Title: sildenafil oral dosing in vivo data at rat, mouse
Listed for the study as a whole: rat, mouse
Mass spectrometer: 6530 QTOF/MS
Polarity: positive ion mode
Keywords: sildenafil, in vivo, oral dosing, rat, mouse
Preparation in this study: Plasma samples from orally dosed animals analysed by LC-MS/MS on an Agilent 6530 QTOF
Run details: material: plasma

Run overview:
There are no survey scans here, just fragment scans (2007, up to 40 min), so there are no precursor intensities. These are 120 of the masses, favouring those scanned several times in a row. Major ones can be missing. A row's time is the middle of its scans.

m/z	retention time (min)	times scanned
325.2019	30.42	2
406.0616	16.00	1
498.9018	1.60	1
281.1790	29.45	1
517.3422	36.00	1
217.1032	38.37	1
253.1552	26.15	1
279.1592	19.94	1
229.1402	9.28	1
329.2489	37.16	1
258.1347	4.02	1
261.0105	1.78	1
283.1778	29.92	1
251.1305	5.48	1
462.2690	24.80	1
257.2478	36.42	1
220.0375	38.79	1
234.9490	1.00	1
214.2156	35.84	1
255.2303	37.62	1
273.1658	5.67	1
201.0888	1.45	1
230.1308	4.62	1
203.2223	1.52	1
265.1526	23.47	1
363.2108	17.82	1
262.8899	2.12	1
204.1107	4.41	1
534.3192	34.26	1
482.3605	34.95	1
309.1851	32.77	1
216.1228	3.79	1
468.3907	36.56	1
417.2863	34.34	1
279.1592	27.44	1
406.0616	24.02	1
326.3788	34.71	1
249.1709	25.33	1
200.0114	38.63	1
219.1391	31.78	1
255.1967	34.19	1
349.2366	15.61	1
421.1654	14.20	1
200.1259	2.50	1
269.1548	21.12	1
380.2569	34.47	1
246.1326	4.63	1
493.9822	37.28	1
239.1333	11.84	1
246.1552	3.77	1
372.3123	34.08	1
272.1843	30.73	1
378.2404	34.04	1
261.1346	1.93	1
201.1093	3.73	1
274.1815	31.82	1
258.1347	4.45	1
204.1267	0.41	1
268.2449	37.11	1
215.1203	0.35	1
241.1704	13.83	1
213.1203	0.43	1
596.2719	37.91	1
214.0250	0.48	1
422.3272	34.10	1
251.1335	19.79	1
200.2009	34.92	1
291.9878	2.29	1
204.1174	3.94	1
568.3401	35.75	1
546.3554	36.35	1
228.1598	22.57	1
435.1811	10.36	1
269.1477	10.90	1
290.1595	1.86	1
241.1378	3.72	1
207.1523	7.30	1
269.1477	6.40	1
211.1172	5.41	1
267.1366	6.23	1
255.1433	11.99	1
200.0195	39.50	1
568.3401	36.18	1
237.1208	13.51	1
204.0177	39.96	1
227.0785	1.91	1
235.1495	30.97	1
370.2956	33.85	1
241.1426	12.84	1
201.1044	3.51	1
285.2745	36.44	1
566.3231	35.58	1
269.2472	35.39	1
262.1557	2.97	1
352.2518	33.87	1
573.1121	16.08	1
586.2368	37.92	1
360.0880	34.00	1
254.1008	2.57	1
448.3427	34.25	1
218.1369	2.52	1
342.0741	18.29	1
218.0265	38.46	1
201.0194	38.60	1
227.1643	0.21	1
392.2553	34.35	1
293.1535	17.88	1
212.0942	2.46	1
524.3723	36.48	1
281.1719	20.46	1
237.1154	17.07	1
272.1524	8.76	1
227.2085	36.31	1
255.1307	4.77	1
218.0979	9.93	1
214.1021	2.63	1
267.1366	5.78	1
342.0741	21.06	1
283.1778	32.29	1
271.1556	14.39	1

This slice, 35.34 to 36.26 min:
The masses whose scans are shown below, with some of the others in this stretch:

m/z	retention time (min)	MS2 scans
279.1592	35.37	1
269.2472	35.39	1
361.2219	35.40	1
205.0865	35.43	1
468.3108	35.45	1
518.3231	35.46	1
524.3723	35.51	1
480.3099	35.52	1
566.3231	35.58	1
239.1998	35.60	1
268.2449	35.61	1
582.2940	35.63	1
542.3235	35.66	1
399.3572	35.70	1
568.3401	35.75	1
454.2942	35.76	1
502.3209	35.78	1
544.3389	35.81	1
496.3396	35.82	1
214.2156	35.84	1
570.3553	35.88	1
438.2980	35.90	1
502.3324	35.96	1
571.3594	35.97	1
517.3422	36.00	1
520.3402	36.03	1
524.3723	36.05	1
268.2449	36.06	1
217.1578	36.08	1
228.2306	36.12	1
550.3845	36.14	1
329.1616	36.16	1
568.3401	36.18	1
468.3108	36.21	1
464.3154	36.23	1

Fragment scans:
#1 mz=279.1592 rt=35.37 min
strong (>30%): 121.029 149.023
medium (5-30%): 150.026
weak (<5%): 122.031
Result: Ion C16H23O4+, likely [M+H]+ of C16H22O4; structure open. Class: Benzene and substituted derivatives.
Peak formulas, by exact mass: 149.023 C8H5O3+ | 121.029 C7H5O2+
Candidates for C16H22O4 [M+H]+, with the chance of each: Dibutyl phthalate, CCCCOC(=O)c1ccccc1C(=O)OCCCC, p=41% | Diisobutyl phthalate, CC(C)COC(=O)c1ccccc1C(=O)OCC(C)C, p=12% | Octyl hydrogen phthalate, CCCCCCCCOC(=O)c1ccccc1C(=O)O, p=4% | MEHP, CCCCC(CC)COC(=O)c1ccccc1C(=O)O, p=4% | not listed, p=39%

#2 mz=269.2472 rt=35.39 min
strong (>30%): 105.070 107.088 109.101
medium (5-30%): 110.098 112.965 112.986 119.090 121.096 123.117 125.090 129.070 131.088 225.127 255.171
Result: Ion C17H33O2+, likely [M+H]+ of C17H32O2; structure open.
Peak formulas, by exact mass: 123.117 C9H15+ | 109.101 C8H13+ | 105.070 C8H9+

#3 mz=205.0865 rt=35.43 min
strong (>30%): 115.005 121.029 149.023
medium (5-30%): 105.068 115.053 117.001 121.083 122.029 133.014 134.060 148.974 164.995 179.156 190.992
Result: Best ion formula, uncertain: C12H13O3+. A better scan would help confirm this. Some main peaks are unassigned, so the spectrum may be mixed.

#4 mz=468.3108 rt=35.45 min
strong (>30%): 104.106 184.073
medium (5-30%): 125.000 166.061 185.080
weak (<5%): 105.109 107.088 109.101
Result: Lipid: LPC 14:0 (C22H46NO7P, [M+H]+).
Peak formulas, by exact mass: 184.073 C5H15NO4P+ | 125.000 C2H6O4P+ | 109.101 C8H13+ | 104.106 C5H14NO+

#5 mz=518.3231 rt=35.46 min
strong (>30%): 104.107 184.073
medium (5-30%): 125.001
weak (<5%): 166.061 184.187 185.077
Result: Best ion formula, uncertain: C24H50NNaO7P+. Another ion of the same compound would help confirm this.
Peak formulas, by exact mass: 104.107 C5H14NO+

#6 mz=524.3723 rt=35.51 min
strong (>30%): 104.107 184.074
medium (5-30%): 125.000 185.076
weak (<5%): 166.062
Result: LPC 18:0, C26H54NO7P, [M+H]+; lysophosphatidylcholine by its class-specific fragments.
Peak formulas, by exact mass: 184.074 C5H15NO4P+ | 125.000 C2H6O4P+ | 104.107 C5H14NO+

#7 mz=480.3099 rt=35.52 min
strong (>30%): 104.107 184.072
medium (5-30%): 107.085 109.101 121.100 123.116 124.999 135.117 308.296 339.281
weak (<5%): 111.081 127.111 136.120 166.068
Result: Tentatively the lipid LPE 18:1 (C23H46NO7P, [M+H]+). A better scan would help confirm this.
Peak formulas, by exact mass: 308.296 C20H38NO+ | 135.117 C10H15+ | 123.116 C9H15+ | 109.101 C8H13+ | 107.085 C8H11+ | 104.107 C5H14NO+

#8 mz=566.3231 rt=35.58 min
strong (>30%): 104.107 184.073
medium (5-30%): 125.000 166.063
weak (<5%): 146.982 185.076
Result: Best ion formula, uncertain: C28H50NNaO7P+. Class: Glycerophospholipids. A better scan would help confirm this.
Peak formulas, by exact mass: 146.982 C2H5NaO4P+ | 104.107 C5H14NO+

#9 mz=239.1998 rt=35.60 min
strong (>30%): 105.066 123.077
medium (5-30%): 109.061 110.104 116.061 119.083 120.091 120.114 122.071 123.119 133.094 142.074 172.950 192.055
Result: No formula scored well. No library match.

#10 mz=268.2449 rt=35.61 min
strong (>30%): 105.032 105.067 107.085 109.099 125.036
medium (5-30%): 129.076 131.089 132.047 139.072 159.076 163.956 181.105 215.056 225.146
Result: No formula scored well. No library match.

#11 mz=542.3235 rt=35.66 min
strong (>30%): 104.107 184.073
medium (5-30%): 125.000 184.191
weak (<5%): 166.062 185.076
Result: Fragments are those of a lysophosphatidylcholine. Mass fits LPC 20:5, C28H48NO7P, as [M+H]+. Double-bond position and branching are not determined.
Peak formulas, by exact mass: 184.073 C5H15NO4P+ | 166.062 C5H13NO3P+ | 125.000 C2H6O4P+ | 104.107 C5H14NO+

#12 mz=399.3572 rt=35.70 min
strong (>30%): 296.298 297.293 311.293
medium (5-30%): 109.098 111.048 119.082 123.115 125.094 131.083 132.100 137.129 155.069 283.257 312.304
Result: Ion C23H47N2O3+, likely [M+H]+ of C23H46N2O3; structure open.

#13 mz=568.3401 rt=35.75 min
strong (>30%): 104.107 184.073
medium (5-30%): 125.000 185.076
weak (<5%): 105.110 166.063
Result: Lipid: LPC 22:6 (C30H50NO7P, [M+H]+). The chain is known only by its carbons and double bonds.
Peak formulas, by exact mass: 184.073 C5H15NO4P+ | 166.063 C5H13NO3P+ | 125.000 C2H6O4P+ | 104.107 C5H14NO+

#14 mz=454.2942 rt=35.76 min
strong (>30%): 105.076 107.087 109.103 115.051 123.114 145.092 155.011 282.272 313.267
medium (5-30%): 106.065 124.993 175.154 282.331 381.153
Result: Best ion formula, uncertain: C21H45NO7P+. Some main peaks are unassigned, so the spectrum may be mixed.

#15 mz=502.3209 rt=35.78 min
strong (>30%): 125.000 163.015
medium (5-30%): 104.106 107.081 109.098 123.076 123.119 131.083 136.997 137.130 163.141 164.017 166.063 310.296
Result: Small ions: 107.081 C3H11N2O2+. No formula scored well. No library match.

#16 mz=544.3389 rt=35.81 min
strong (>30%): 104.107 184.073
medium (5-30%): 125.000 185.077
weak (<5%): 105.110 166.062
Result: lysophosphatidylcholine; LPC 20:4; C28H50NO7P; [M+H]+.
Peak formulas, by exact mass: 184.073 C5H15NO4P+ | 166.062 C5H13NO3P+ | 125.000 C2H6O4P+ | 104.107 C5H14NO+

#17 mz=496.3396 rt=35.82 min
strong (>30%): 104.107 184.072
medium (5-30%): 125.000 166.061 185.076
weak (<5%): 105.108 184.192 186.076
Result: Level 3: LPC 16:0 | C24H50NO7P | [M+H]+.
Peak formulas, by exact mass: 186.076 C8H12NO4+ | 125.000 C2H6O4P+ | 104.107 C5H14NO+

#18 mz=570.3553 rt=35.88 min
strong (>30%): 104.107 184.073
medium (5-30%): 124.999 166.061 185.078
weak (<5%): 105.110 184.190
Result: Level 3: LPC 22:5 | C30H52NO7P | [M+H]+. Double-bond position and branching are not determined.
Peak formulas, by exact mass: 184.073 C5H15NO4P+ | 124.999 C2H6O4P+ | 104.107 C5H14NO+

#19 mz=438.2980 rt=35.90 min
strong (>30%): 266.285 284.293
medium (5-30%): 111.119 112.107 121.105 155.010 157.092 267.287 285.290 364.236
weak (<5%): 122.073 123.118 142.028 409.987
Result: Ion C21H45NO6P+, likely [M+H]+ of C21H44NO6P; structure open. Class: Glycerophospholipids.
Peak formulas, by exact mass: 266.285 C18H36N+ | 155.010 C3H8O5P+ | 123.118 C9H15+

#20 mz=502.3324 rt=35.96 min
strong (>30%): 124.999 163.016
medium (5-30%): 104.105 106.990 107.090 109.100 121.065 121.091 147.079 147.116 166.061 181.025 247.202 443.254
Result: Small ions: 121.065 C8H9O+. No formula scored well. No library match.

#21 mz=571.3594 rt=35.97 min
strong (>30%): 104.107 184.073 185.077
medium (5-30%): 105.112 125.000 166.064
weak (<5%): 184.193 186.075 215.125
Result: Likely the lipid LPC 22:5 (C30H52NO7P, [M+H]+). What was isolated is the M+1 isotope of that ion.

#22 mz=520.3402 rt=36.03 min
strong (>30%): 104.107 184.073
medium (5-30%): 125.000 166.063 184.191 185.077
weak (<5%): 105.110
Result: Level 3: LPC 18:2 | C26H50NO7P | [M+H]+. The chain is known only by its carbons and double bonds.
Peak formulas, by exact mass: 184.073 C5H15NO4P+ | 166.063 C5H13NO3P+ | 125.000 C2H6O4P+ | 104.107 C5H14NO+

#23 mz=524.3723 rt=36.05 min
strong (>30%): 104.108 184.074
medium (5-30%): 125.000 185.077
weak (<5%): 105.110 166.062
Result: Level 3: LPC 18:0 | C26H54NO7P | [M+H]+.
Peak formulas, by exact mass: 184.074 C5H15NO4P+ | 166.062 C5H13NO3P+ | 125.000 C2H6O4P+ | 104.108 C5H14NO+

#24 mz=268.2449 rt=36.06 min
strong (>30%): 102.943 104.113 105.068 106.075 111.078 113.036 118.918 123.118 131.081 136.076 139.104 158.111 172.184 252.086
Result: No formula scored well. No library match.

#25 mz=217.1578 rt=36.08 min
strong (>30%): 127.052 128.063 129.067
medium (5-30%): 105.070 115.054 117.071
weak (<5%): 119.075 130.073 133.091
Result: Small ions: 115.054 C9H7+, 105.070 C8H9+. No formula scored well. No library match.

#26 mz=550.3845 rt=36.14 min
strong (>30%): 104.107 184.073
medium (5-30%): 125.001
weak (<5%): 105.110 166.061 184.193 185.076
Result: Lipid: LPC 20:1 (C28H56NO7P, [M+H]+). The chain is known only by its carbons and double bonds.
Peak formulas, by exact mass: 184.073 C5H15NO4P+ | 104.107 C5H14NO+

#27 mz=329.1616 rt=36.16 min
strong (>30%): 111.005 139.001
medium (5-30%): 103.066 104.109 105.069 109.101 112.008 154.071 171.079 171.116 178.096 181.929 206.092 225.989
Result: Small ions: 109.101 C8H13+. No formula scored well. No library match.

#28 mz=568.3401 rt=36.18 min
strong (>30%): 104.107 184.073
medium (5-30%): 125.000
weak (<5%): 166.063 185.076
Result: lysophosphatidylcholine; LPC 22:6; C30H50NO7P; [M+H]+. Double-bond position and branching are not determined.
Peak formulas, by exact mass: 184.073 C5H15NO4P+ | 166.063 C5H13NO3P+ | 125.000 C2H6O4P+ | 104.107 C5H14NO+

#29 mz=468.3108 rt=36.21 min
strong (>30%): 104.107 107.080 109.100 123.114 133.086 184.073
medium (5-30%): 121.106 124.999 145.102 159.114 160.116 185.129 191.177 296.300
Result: Level 3: LPC 14:0 | C22H46NO7P | [M+H]+.
Peak formulas, by exact mass: 184.073 C5H15NO4P+ | 145.102 C11H13+ | 133.086 C6H13O3+ | 124.999 C2H6O4P+ | 109.100 C8H13+ | 104.107 C5H14NO+

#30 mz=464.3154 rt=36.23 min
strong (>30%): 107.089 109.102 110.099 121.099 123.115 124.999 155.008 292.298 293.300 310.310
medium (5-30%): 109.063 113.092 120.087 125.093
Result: Best ion formula, uncertain: C23H47NO6P+. A better scan would help confirm this.

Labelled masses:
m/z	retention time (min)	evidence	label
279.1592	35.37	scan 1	probably C16H22O4 [M+H]+
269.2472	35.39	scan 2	probably C17H32O2 [M+H]+
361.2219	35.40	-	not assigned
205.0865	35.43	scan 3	tentatively C12H13O3+ (the spectrum may be mixed)
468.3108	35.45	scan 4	LPC 14:0, C22H46NO7P [M+H]+
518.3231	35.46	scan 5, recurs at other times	tentatively C24H50NNaO7P+ (perhaps background, or a peak's tail)
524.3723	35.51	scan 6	LPC 18:0, C26H54NO7P [M+H]+
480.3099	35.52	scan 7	tentatively LPE 18:1, C23H46NO7P [M+H]+
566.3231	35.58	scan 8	tentatively C28H50NNaO7P+
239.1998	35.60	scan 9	not assigned
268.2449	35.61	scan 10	not assigned
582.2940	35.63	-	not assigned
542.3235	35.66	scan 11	LPC 20:5, C28H48NO7P [M+H]+
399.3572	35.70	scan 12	probably C23H46N2O3 [M+H]+
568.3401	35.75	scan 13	LPC 22:6, C30H50NO7P [M+H]+
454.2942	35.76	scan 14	tentatively C21H45NO7P+ (the spectrum may be mixed)
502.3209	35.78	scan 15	not assigned
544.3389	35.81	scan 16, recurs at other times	LPC 20:4, C28H50NO7P [M+H]+ (perhaps background, or a peak's tail)
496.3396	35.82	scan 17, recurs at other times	LPC 16:0, C24H50NO7P [M+H]+ (perhaps background, or a peak's tail)
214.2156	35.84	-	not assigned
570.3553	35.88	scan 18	LPC 22:5, C30H52NO7P [M+H]+
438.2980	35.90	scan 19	probably C21H44NO6P [M+H]+
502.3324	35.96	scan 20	not assigned
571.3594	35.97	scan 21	perhaps an isotope peak of C30H53NO7P+
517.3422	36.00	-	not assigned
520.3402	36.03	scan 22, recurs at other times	LPC 18:2, C26H50NO7P [M+H]+ (perhaps background, or a peak's tail)
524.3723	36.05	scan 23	LPC 18:0, C26H54NO7P [M+H]+
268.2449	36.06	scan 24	not assigned
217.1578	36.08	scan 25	not assigned
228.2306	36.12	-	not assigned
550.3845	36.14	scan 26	LPC 20:1, C28H56NO7P [M+H]+
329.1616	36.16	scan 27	not assigned
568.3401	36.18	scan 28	LPC 22:6, C30H50NO7P [M+H]+
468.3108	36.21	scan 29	LPC 14:0, C22H46NO7P [M+H]+
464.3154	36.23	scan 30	tentatively C23H47NO6P+